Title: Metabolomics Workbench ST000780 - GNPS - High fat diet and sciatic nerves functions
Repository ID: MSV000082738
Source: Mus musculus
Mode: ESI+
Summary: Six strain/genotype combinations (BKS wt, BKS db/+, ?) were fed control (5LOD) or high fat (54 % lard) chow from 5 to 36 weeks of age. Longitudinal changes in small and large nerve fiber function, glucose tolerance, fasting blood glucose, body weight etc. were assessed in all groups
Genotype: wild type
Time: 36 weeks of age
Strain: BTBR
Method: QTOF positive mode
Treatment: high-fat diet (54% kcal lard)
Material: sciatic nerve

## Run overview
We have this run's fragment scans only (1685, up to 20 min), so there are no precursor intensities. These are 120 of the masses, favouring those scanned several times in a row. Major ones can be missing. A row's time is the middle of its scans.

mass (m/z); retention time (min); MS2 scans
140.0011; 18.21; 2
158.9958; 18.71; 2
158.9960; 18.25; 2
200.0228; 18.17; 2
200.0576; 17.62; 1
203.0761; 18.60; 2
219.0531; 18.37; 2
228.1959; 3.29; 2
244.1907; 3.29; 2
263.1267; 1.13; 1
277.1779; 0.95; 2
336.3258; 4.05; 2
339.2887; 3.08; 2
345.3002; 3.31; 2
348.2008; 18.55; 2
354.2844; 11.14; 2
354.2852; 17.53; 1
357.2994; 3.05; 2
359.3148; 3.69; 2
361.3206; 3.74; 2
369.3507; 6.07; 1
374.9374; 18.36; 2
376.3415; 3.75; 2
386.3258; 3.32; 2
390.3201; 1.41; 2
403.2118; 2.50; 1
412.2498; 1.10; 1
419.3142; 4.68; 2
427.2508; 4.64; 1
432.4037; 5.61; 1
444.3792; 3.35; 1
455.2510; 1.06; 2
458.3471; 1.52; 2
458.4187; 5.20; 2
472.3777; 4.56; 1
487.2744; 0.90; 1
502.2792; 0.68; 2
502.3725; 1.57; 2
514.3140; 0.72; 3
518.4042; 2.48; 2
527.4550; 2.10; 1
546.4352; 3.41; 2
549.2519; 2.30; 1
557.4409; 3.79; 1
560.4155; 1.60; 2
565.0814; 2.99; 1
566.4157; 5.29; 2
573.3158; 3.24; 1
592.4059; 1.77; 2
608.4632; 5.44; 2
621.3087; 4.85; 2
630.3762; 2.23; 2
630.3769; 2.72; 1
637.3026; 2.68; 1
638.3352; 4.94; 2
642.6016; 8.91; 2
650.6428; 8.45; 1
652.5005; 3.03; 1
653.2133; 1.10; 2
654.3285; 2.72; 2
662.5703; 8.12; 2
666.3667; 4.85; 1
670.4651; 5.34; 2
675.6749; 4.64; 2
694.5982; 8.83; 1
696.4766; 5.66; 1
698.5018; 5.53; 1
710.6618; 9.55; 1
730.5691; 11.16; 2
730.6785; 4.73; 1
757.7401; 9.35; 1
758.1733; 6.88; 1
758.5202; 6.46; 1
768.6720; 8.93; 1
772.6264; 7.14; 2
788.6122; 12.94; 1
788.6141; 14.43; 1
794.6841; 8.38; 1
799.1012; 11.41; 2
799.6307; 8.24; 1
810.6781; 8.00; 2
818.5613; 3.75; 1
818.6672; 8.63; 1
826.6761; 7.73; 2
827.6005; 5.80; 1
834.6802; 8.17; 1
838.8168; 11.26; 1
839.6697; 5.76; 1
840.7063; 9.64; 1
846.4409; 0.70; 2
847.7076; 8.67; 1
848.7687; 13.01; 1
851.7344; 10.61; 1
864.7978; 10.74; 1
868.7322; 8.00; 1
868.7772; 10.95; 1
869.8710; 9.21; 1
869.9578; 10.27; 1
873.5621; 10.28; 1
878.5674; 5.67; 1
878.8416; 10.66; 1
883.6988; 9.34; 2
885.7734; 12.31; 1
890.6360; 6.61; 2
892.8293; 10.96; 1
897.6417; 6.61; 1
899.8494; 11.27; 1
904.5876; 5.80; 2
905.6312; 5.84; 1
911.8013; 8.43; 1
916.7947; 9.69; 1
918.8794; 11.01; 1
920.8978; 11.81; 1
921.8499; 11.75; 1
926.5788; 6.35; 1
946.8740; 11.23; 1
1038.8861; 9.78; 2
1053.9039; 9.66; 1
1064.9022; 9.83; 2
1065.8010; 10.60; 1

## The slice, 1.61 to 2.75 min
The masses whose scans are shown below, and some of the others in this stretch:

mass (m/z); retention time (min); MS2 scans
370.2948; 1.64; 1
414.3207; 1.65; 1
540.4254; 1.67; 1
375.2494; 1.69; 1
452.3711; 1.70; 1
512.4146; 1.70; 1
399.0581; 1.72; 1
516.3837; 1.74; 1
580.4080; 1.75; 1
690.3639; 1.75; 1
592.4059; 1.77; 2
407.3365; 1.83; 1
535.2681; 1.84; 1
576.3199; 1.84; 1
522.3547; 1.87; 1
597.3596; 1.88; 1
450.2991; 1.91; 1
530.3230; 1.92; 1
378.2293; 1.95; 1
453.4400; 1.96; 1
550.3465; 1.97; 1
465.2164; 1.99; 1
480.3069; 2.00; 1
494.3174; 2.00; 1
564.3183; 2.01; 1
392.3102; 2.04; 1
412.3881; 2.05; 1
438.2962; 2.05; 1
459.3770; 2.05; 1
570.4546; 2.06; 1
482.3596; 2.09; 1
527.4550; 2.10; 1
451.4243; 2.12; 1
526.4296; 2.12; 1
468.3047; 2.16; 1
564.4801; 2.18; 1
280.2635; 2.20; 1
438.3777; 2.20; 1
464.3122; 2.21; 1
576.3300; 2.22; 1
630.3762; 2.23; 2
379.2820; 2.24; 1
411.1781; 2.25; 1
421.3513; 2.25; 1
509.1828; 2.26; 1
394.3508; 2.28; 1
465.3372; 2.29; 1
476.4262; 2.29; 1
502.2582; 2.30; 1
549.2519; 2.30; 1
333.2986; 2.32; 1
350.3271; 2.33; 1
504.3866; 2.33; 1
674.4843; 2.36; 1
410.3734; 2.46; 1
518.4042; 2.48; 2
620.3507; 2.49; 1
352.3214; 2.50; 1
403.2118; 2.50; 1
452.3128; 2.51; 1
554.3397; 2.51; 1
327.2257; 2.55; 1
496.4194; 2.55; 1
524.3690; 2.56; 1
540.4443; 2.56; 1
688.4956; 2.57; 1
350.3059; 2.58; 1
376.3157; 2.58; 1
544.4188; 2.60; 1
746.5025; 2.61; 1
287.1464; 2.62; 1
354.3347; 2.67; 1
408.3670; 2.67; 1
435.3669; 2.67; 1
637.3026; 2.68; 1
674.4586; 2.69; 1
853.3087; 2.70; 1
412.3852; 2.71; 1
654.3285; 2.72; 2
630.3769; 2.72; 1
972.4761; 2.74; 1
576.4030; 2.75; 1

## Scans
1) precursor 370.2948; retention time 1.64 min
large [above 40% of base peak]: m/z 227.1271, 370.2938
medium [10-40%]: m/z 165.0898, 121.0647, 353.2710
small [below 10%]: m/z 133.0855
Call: Likely formula C21H36O4 ([M+NH4]+, ion C21H40NO4+). (p = 0.99).
Peak formulas, by exact mass:
370.2938 = C21H40NO4+ (precursor)
353.2710 = C21H37O4+ (NH3 lost)
227.1271 = C12H19O4+ (C9H21N lost)
121.0647 = C8H9O+
Possible structures for C21H36O4 [M+NH4]+ (probability):
CCCCCCC(C)(C)c1ccc(OCCOCCOCCO)cc1 (0.43)
2-[2-[2-(4-nonylphenoxy)ethoxy]ethoxy]ethanol, CCCCCCCCCc1ccc(OCCOCCOCCO)cc1 (0.03)
none of these (0.54)

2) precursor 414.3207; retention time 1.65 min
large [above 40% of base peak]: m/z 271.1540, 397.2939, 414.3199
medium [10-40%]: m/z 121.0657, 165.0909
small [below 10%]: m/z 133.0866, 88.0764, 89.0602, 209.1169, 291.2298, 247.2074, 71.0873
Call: Ion formula C23H44NO5+; adduct and structure open. (p = 1.00).
Peak formulas, by exact mass:
414.3199 = C23H44NO5+ (precursor)
397.2939 = C23H41O5+ (NH3 lost)
271.1540 = C14H23O5+ (C9H21N lost)
209.1169 = C12H17O3+
165.0909 = C10H13O2+
121.0657 = C8H9O+

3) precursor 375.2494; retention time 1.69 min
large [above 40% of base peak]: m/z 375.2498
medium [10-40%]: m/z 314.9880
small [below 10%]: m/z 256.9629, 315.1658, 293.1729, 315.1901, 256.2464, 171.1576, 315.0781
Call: Appears at about the same time as scan 1, and the two masses fit one molecule, C21H36O4, as [M+NH4]+ there and [M+Na]+ here. That would make the ion C21H36NaO4+.

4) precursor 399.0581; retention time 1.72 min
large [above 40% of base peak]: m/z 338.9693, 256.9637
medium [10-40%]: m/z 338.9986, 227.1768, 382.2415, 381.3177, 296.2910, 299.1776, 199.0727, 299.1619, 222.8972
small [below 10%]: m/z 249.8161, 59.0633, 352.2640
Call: Likely inorganic or metal-containing ion. (p = 0.80)

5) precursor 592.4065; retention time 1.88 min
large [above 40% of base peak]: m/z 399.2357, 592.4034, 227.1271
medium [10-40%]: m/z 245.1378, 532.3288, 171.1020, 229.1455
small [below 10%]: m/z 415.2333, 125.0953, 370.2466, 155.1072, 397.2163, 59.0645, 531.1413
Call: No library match. No formula scored well. Low-mass fragments fit 171.1020 C9H15O3+, 155.1072 C9H15O2+.

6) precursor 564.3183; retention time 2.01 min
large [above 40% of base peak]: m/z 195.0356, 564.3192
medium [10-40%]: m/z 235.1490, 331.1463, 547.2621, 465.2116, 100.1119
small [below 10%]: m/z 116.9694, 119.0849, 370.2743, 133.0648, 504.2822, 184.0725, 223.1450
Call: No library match. No formula scored well. Low-mass fragments fit 119.0849 C9H11+, 100.1119 C6H14N+.

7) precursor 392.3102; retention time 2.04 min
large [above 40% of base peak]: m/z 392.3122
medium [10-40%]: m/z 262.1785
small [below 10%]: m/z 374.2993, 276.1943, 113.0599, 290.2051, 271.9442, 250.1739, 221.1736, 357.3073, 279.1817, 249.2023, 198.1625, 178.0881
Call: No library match. Tentative formulas, best first: C19H42N3O5+, score 0.68. The first would be C19H41N3O5 as [M+H]+. If C19H42N3O5+: fragments: 374.2993 C19H40N3O4+, 113.0599 C6H9O2+. Precursor loses H2O to 374.2993.

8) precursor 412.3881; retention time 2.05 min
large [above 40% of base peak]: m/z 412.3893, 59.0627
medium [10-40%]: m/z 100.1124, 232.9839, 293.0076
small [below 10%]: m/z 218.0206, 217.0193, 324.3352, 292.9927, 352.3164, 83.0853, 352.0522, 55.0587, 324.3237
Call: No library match. No formula scored well. Low-mass fragments fit 100.1124 C6H14N+, 83.0853 C6H11+.

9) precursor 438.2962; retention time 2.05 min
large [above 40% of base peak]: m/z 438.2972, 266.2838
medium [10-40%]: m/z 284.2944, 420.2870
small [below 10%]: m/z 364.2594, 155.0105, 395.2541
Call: C21H44NO6P, seen as [M+H]+: LPE O-16:1.
Peak formulas, by exact mass:
438.2972 = C21H45NO6P+ (precursor)
420.2870 = C21H43NO5P+ (H2O lost)
364.2594 = C18H39NO4P+ (C3H6O2 lost)
284.2944 = C18H38NO+ (C3H7O5P lost)
266.2838 = C18H36N+ (C3H9O6P lost)
155.0105 = C3H8O5P+

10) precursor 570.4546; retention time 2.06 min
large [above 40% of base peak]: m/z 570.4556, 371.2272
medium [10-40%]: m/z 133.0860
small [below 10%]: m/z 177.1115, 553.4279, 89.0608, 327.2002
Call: Likely formula C29H60O9 ([M+NH4]+, ion C29H64NO9+). (p = 0.96).
Peak formulas, by exact mass:
570.4556 = C29H64NO9+ (precursor)
553.4279 = C29H61O9+ (NH3 lost)
371.2272 = C16H35O9+ (C13H29N lost)
327.2002 = C14H31O8+
177.1115 = C8H17O4+
133.0860 = C6H13O3+
Possible structures for C29H60O9 [M+NH4]+ (probability):
CCCCCCCCCCCC(C)OCCOCCOCCOCCOCCOCCOCCOCCO (0.23)
CCCCCCCCCCCCCOCCOCCOCCOCCOCCOCCOCCOCCO (0.06)
CCCCCCC(CCCCCC)OCCOCCOCCOCCOCCOCCOCCOCCO (in silico) (0.03)
none of these (0.68)

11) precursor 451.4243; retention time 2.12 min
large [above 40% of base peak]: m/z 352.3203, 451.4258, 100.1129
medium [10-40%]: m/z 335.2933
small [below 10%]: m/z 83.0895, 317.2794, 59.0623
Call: Formula C28H54N2O2 ([M+H]+), rings plus double bonds: 3. No structure assigned.
Peak formulas, by exact mass:
451.4258 = C28H55N2O2+ (precursor)
352.3203 = C22H42NO2+ (C6H13N lost)
335.2933 = C22H39O2+ (C6H16N2 lost)
100.1129 = C6H14N+

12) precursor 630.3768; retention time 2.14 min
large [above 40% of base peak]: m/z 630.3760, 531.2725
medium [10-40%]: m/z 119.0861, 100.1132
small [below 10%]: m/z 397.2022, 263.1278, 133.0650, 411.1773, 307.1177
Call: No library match. Tentative formulas, best first: C32H57NO9P+, score 0.22. Low-mass fragments fit 119.0861 C9H11+, 100.1132 C6H14N+.

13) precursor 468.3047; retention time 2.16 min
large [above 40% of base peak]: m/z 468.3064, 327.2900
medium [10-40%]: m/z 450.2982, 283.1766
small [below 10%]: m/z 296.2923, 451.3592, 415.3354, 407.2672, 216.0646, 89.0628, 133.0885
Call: Level 3: LPE 17:0 | C22H46NO7P | [M+H]+. The spectrum gives chain length, not branching or attachment site.
Peak formulas, by exact mass:
468.3064 = C22H47NO7P+ (precursor)
450.2982 = C22H45NO6P+ (H2O lost)
327.2900 = C20H39O3+ (C2H8NO4P lost)

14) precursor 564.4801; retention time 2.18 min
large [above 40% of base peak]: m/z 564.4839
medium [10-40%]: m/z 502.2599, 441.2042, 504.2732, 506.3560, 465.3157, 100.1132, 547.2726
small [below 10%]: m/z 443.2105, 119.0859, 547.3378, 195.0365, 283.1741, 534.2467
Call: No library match. No formula scored well. Low-mass fragments fit 119.0859 C9H11+, 100.1132 C6H14N+.

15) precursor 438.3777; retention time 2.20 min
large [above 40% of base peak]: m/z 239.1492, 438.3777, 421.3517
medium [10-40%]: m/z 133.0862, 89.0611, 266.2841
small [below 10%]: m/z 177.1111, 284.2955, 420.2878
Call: Likely formula C23H48O6 ([M+NH4]+, ion C23H52NO6+). (p = 0.98). Likely class: Organooxygen compounds.
Peak formulas, by exact mass:
438.3777 = C23H52NO6+ (precursor)
421.3517 = C23H49O6+ (NH3 lost)
239.1492 = C10H23O6+ (C13H29N lost)
Possible structures for C23H48O6 [M+NH4]+ (probability):
2-[2-[2-[2-(2-tridecoxyethoxy)ethoxy]ethoxy]ethoxy]ethanol, CCCCCCCCCCCCCOCCOCCOCCOCCOCCO (0.20)
CCCCCCCCCCCC(C)OCCOCCOCCOCCOCCO (in silico) (0.08)
CC(C)CC(C)CCCC(C)CCOCCOCCOCCOCCOCCO (0.03)
none of these (0.69)

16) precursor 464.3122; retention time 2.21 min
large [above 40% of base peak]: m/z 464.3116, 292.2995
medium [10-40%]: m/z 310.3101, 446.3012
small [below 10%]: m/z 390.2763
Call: [M+H]+ of LPE O-18:2, C23H46NO6P. (p = 0.95).
Peak formulas, by exact mass:
464.3116 = C23H47NO6P+ (precursor)
446.3012 = C23H45NO5P+ (H2O lost)
390.2763 = C20H41NO4P+ (C3H6O2 lost)
310.3101 = C20H40NO+ (C3H7O5P lost)
292.2995 = C20H38N+ (C3H9O6P lost)

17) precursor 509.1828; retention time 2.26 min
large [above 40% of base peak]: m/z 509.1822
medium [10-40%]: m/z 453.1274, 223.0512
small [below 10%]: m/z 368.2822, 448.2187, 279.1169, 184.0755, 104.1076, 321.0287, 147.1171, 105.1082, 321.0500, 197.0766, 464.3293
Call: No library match. No formula scored well. Low-mass fragments fit 147.1171 C11H15+, 104.1076 C5H14NO+. Possible markers: 104.1076 (choline).

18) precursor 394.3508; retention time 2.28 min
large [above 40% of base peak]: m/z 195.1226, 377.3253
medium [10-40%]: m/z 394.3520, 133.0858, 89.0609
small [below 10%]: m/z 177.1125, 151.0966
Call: Likely formula C21H44O5 ([M+NH4]+, ion C21H48NO5+). (p = 0.95). Likely class: Organooxygen compounds.
Peak formulas, by exact mass:
394.3520 = C21H48NO5+ (precursor)
377.3253 = C21H45O5+ (NH3 lost)
195.1226 = C8H19O5+ (C13H29N lost)
151.0966 = C6H15O4+
Possible structures for C21H44O5 [M+NH4]+ (probability):
2-[2-[2-(2-tridecoxyethoxy)ethoxy]ethoxy]ethanol, CCCCCCCCCCCCCOCCOCCOCCOCCO (0.26)
2-[2-[2-[2-(11-methyldodecoxy)ethoxy]ethoxy]ethoxy]ethanol, CC(C)CCCCCCCCCCOCCOCCOCCOCCO (0.03)
none of these (0.71)

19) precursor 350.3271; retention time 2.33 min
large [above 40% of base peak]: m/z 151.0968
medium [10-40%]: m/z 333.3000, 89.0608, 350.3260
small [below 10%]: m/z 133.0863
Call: Tentatively 2-[2-(2-tridecoxyethoxy)ethoxy]ethanol, CCCCCCCCCCCCCOCCOCCOCCO or a related isomer (C19H40O4, [M+NH4]+). (p = 0.51).
Peak formulas, by exact mass:
350.3260 = C19H44NO4+ (precursor)
333.3000 = C19H41O4+ (NH3 lost)
151.0968 = C6H15O4+ (C13H29N lost)

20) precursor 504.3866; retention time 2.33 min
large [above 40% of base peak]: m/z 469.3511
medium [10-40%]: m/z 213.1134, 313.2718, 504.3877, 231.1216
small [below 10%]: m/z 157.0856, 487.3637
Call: Likely formula C27H50O7 ([M+NH4]+, ion C27H54NO7+). (p = 0.96). Likely class: Glycerolipids.
Peak formulas, by exact mass:
504.3877 = C27H54NO7+ (precursor)
487.3637 = C27H51O7+ (NH3 lost)
469.3511 = C27H49O6+ (H2O + NH3 lost)
313.2718 = C19H37O3+ (C8H17NO4 lost)
231.1216 = C11H19O5+
213.1134 = C11H17O4+
157.0856 = C8H13O3+

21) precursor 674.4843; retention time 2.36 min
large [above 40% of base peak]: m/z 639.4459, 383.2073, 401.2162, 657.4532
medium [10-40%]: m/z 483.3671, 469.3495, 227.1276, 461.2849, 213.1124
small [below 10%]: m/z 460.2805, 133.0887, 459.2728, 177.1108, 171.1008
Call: Tentative composition C36H68NO10+.
Peak formulas, by exact mass:
657.4532 = C36H65O10+ (NH3 lost)
639.4459 = C36H63O9+ (H2O + NH3 lost)
483.3671 = C28H51O6+ (C8H17NO4 lost)
469.3495 = C27H49O6+
401.2162 = C20H33O8+
227.1276 = C12H19O4+
213.1124 = C11H17O4+
171.1008 = C9H15O3+

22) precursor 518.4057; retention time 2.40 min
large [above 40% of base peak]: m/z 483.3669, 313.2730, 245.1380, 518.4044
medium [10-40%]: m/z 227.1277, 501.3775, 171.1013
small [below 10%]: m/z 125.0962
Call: Tentative composition C28H56NO7+.
Peak formulas, by exact mass:
518.4044 = C28H56NO7+ (precursor)
501.3775 = C28H53O7+ (NH3 lost)
483.3669 = C28H51O6+ (H2O + NH3 lost)
313.2730 = C19H37O3+
245.1380 = C12H21O5+
227.1277 = C12H19O4+
171.1013 = C9H15O3+
125.0962 = C8H13O+

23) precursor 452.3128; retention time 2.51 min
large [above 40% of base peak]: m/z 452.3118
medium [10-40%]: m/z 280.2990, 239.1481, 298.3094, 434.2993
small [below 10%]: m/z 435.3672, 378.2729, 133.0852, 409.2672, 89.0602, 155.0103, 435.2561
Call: [M+H]+ of LPE O-17:1, C22H46NO6P. (p = 0.94).
Peak formulas, by exact mass:
452.3118 = C22H47NO6P+ (precursor)
298.3094 = C19H40NO+ (C3H7O5P lost)
280.2990 = C19H38N+ (C3H9O6P lost)
155.0103 = C3H8O5P+

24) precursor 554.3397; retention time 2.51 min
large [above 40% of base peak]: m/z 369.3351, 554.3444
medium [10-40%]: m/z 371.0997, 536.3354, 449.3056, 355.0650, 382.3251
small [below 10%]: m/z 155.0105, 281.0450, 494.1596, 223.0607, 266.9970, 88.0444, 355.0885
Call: A weak lead: LPS 20:0, C26H52NO9P, [M+H]+. (p = 0.66).
Peak formulas, by exact mass:
554.3444 = C26H53NO9P+ (precursor)
536.3354 = C26H51NO8P+ (H2O lost)
449.3056 = C23H46O6P+ (C3H7NO3 lost)
369.3351 = C23H45O3+ (C3H8NO6P lost)
223.0607 = C11H11O5+
155.0105 = C3H8O5P+

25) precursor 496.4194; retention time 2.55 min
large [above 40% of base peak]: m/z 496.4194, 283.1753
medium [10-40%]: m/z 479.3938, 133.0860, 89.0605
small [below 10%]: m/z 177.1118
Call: Likely formula C26H54O7 ([M+NH4]+, ion C26H58NO7+). (p = 0.99). Likely class: Organooxygen compounds.
Peak formulas, by exact mass:
496.4194 = C26H58NO7+ (precursor)
479.3938 = C26H55O7+ (NH3 lost)
283.1753 = C12H27O7+

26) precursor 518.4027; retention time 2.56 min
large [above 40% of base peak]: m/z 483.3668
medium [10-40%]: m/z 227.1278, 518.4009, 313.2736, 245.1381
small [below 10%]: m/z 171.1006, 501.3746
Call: Tentative composition C28H56NO7+.
Peak formulas, by exact mass:
518.4009 = C28H56NO7+ (precursor)
483.3668 = C28H51O6+ (H2O + NH3 lost)
313.2736 = C19H37O3+
245.1381 = C12H21O5+
227.1278 = C12H19O4+
171.1006 = C9H15O3+

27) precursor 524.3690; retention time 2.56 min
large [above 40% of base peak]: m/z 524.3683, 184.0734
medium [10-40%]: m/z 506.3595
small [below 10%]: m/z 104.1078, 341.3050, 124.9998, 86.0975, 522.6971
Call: lysophosphatidylcholine; LPC 18:0; C26H54NO7P; [M+H]+.
Peak formulas, by exact mass:
524.3683 = C26H55NO7P+ (precursor)
506.3595 = C26H53NO6P+ (H2O lost)
341.3050 = C21H41O3+ (C5H14NO4P lost)
184.0734 = C5H15NO4P+
124.9998 = C2H6O4P+
104.1078 = C5H14NO+

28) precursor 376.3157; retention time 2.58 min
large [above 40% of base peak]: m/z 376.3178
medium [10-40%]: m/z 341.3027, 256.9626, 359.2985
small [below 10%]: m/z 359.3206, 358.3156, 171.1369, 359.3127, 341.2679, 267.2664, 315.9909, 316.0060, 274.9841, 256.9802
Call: Tentative composition C22H43NNaO2+. Another ion of the same compound would help confirm this.

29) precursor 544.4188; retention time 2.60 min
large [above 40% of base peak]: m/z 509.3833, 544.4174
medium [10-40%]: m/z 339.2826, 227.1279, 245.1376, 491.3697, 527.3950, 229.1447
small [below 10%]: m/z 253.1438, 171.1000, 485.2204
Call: Tentative composition C30H58NO7+.
Peak formulas, by exact mass:
544.4174 = C30H58NO7+ (precursor)
527.3950 = C30H55O7+ (NH3 lost)
509.3833 = C30H53O6+ (H2O + NH3 lost)
253.1438 = C14H21O4+
245.1376 = C12H21O5+
229.1447 = C12H21O4+
227.1279 = C12H19O4+

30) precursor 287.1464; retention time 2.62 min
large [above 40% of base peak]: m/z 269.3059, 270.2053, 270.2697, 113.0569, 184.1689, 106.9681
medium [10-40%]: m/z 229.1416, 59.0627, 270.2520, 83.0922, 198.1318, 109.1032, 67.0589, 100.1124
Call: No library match. No formula scored well. Low-mass fragments fit 100.1124 C6H14N+.

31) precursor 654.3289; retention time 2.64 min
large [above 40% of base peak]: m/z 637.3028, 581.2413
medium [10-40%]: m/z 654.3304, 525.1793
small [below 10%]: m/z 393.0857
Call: Tentatively CC(C)(C)c1ccc(OP2(=O)OCC3(CO2)COP(=O)(Oc2ccc(C(C)(C)C)cc2C(C)(C)C)OC3)c(C(C)(C)C)c1 (C33H50O8P2, [M+NH4]+). (p = 0.63).
Peak formulas, by exact mass:
654.3304 = C33H54NO8P2+ (precursor)
637.3028 = C33H51O8P2+ (NH3 lost)
581.2413 = C29H43O8P2+ (C4H11N lost)
525.1793 = C25H35O8P2+ (C8H19N lost)
393.0857 = C15H23O8P2+
Possible structures for C33H50O8P2 [M+NH4]+ (probability):
CC(C)(C)c1ccc(OP2(=O)OCC3(CO2)COP(=O)(Oc2ccc(C(C)(C)C)cc2C(C)(C)C)OC3)c(C(C)(C)C)c1 (0.63)
none of these (0.37)

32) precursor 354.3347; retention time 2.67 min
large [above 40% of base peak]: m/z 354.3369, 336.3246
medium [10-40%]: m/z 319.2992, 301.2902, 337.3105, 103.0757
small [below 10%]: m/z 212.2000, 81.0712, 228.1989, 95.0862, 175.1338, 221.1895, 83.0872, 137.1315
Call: Ion formula C22H44NO2+; adduct and structure open. (p = 1.00).
Peak formulas, by exact mass:
354.3369 = C22H44NO2+ (precursor)
337.3105 = C22H41O2+ (NH3 lost)
336.3246 = C22H42NO+ (H2O lost)
319.2992 = C22H39O+ (H2O + NH3 lost)
301.2902 = C22H37+ (2 H2O + NH3 lost)
212.2000 = C13H26NO+ (C9H18O lost)
103.0757 = C5H11O2+
95.0862 = C7H11+

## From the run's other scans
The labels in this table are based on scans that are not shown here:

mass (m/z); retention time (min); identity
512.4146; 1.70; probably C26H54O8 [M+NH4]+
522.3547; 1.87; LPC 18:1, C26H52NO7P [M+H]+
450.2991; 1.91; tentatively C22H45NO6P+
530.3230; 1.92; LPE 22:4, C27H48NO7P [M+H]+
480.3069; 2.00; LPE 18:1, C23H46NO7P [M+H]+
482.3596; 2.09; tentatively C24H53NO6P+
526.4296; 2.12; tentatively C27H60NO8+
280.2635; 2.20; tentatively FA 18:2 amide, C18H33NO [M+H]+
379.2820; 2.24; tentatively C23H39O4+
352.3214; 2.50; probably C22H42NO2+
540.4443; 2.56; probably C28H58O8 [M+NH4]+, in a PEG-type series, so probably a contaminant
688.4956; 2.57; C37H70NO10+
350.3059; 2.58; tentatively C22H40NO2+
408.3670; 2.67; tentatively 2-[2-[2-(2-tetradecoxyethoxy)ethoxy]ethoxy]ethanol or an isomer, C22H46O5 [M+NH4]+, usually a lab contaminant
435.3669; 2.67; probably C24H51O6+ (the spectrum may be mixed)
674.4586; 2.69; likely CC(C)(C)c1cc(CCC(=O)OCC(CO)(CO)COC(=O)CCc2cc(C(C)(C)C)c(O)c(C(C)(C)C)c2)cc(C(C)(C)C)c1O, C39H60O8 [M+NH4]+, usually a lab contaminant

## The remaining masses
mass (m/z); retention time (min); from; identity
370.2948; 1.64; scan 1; probably C21H36O4 [M+NH4]+, in a PEG-type series, so probably a contaminant
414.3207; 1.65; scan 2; C23H44NO5+, in a PEG-type series, so probably a contaminant
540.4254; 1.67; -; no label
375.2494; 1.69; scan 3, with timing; probably [M+Na]+ of the molecule that gives 370.2948 (C21H36O4), in a PEG-type series, so probably a contaminant
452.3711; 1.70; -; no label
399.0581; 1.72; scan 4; probably an inorganic or metal-containing ion
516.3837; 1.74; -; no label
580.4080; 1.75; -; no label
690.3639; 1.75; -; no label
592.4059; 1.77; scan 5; no label
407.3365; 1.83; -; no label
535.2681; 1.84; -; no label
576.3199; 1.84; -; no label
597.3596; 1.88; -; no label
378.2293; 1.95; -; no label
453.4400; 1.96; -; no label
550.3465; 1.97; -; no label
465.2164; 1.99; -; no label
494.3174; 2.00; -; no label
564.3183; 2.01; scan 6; no label
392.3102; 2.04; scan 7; no label
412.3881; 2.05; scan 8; no label
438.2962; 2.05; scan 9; putatively LPE O-16:1, C21H44NO6P [M+H]+
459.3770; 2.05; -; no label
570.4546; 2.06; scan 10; probably C29H60O9 [M+NH4]+
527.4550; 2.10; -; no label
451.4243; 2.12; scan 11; probably C28H54N2O2 [M+H]+
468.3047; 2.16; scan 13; LPE 17:0, C22H46NO7P [M+H]+
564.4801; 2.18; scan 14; no label
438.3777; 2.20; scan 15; probably C23H48O6 [M+NH4]+
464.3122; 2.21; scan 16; LPE O-18:2, C23H46NO6P [M+H]+
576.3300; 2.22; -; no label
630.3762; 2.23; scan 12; no label
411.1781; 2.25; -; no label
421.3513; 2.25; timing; probably [M+H]+ of the molecule that gives 438.3777 (C23H48O6)
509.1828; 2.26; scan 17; no label
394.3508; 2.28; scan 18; probably C21H44O5 [M+NH4]+
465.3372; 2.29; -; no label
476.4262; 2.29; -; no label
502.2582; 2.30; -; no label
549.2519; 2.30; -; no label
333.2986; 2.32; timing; probably [M+H]+ of the molecule that gives 350.3271 (tentatively 2-[2-(2-tridecoxyethoxy)ethoxy]ethanol or an isomer), usually a lab contaminant
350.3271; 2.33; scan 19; tentatively 2-[2-(2-tridecoxyethoxy)ethoxy]ethanol or an isomer, C19H40O4 [M+NH4]+, usually a lab contaminant
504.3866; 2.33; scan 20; probably C27H50O7 [M+NH4]+
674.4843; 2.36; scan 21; tentatively C36H68NO10+
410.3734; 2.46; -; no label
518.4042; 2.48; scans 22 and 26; tentatively C28H56NO7+
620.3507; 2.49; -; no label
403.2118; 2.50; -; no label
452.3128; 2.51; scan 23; LPE O-17:1, C22H46NO6P [M+H]+
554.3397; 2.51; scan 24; tentatively LPS 20:0, C26H52NO9P [M+H]+
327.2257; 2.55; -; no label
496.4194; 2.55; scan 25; probably C26H54O7 [M+NH4]+, in a PEG-type series, so probably a contaminant
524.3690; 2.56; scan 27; LPC 18:0, C26H54NO7P [M+H]+
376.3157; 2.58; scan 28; tentatively C22H43NNaO2+
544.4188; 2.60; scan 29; tentatively C30H58NO7+
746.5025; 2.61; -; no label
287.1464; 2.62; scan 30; no label
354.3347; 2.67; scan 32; C22H44NO2+
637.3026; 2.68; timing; probably [M+H]+ of the molecule that gives 654.3285 (C33H50O8P2), usually a lab contaminant
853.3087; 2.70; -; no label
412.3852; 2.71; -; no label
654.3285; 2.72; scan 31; tentatively CC(C)(C)c1ccc(OP2(=O)OCC3(CO2)COP(=O)(Oc2ccc(C(C)(C)C)cc2C(C)(C)C)OC3)c(C(C)(C)C)c1, C33H50O8P2 [M+NH4]+, usually a lab contaminant
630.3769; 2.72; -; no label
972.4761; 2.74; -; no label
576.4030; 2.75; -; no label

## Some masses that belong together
- At 1.64 min, 2 masses probably come from one molecule, C21H36O4, in a PEG-type series, so probably a contaminant: 370.2948 [M+NH4]+ and 375.2494 [M+Na]+.
- At 2.20 min, 2 masses probably come from one molecule, C23H48O6: 438.3777 [M+NH4]+ and 421.3513 [M+H]+.
- At 2.33 min, 2 masses probably come from one molecule, tentatively 2-[2-(2-tridecoxyethoxy)ethoxy]ethanol or an isomer (C19H40O4), usually a lab contaminant: 350.3271 [M+NH4]+ and 333.2986 [M+H]+.
- At 2.72 min, 2 masses probably come from one molecule, tentatively CC(C)(C)c1ccc(OP2(=O)OCC3(CO2)COP(=O)(Oc2ccc(C(C)(C)C)cc2C(C)(C)C)OC3)c(C(C)(C)C)c1 (C33H50O8P2), usually a lab contaminant: 654.3285 [M+NH4]+ and 637.3026 [M+H]+.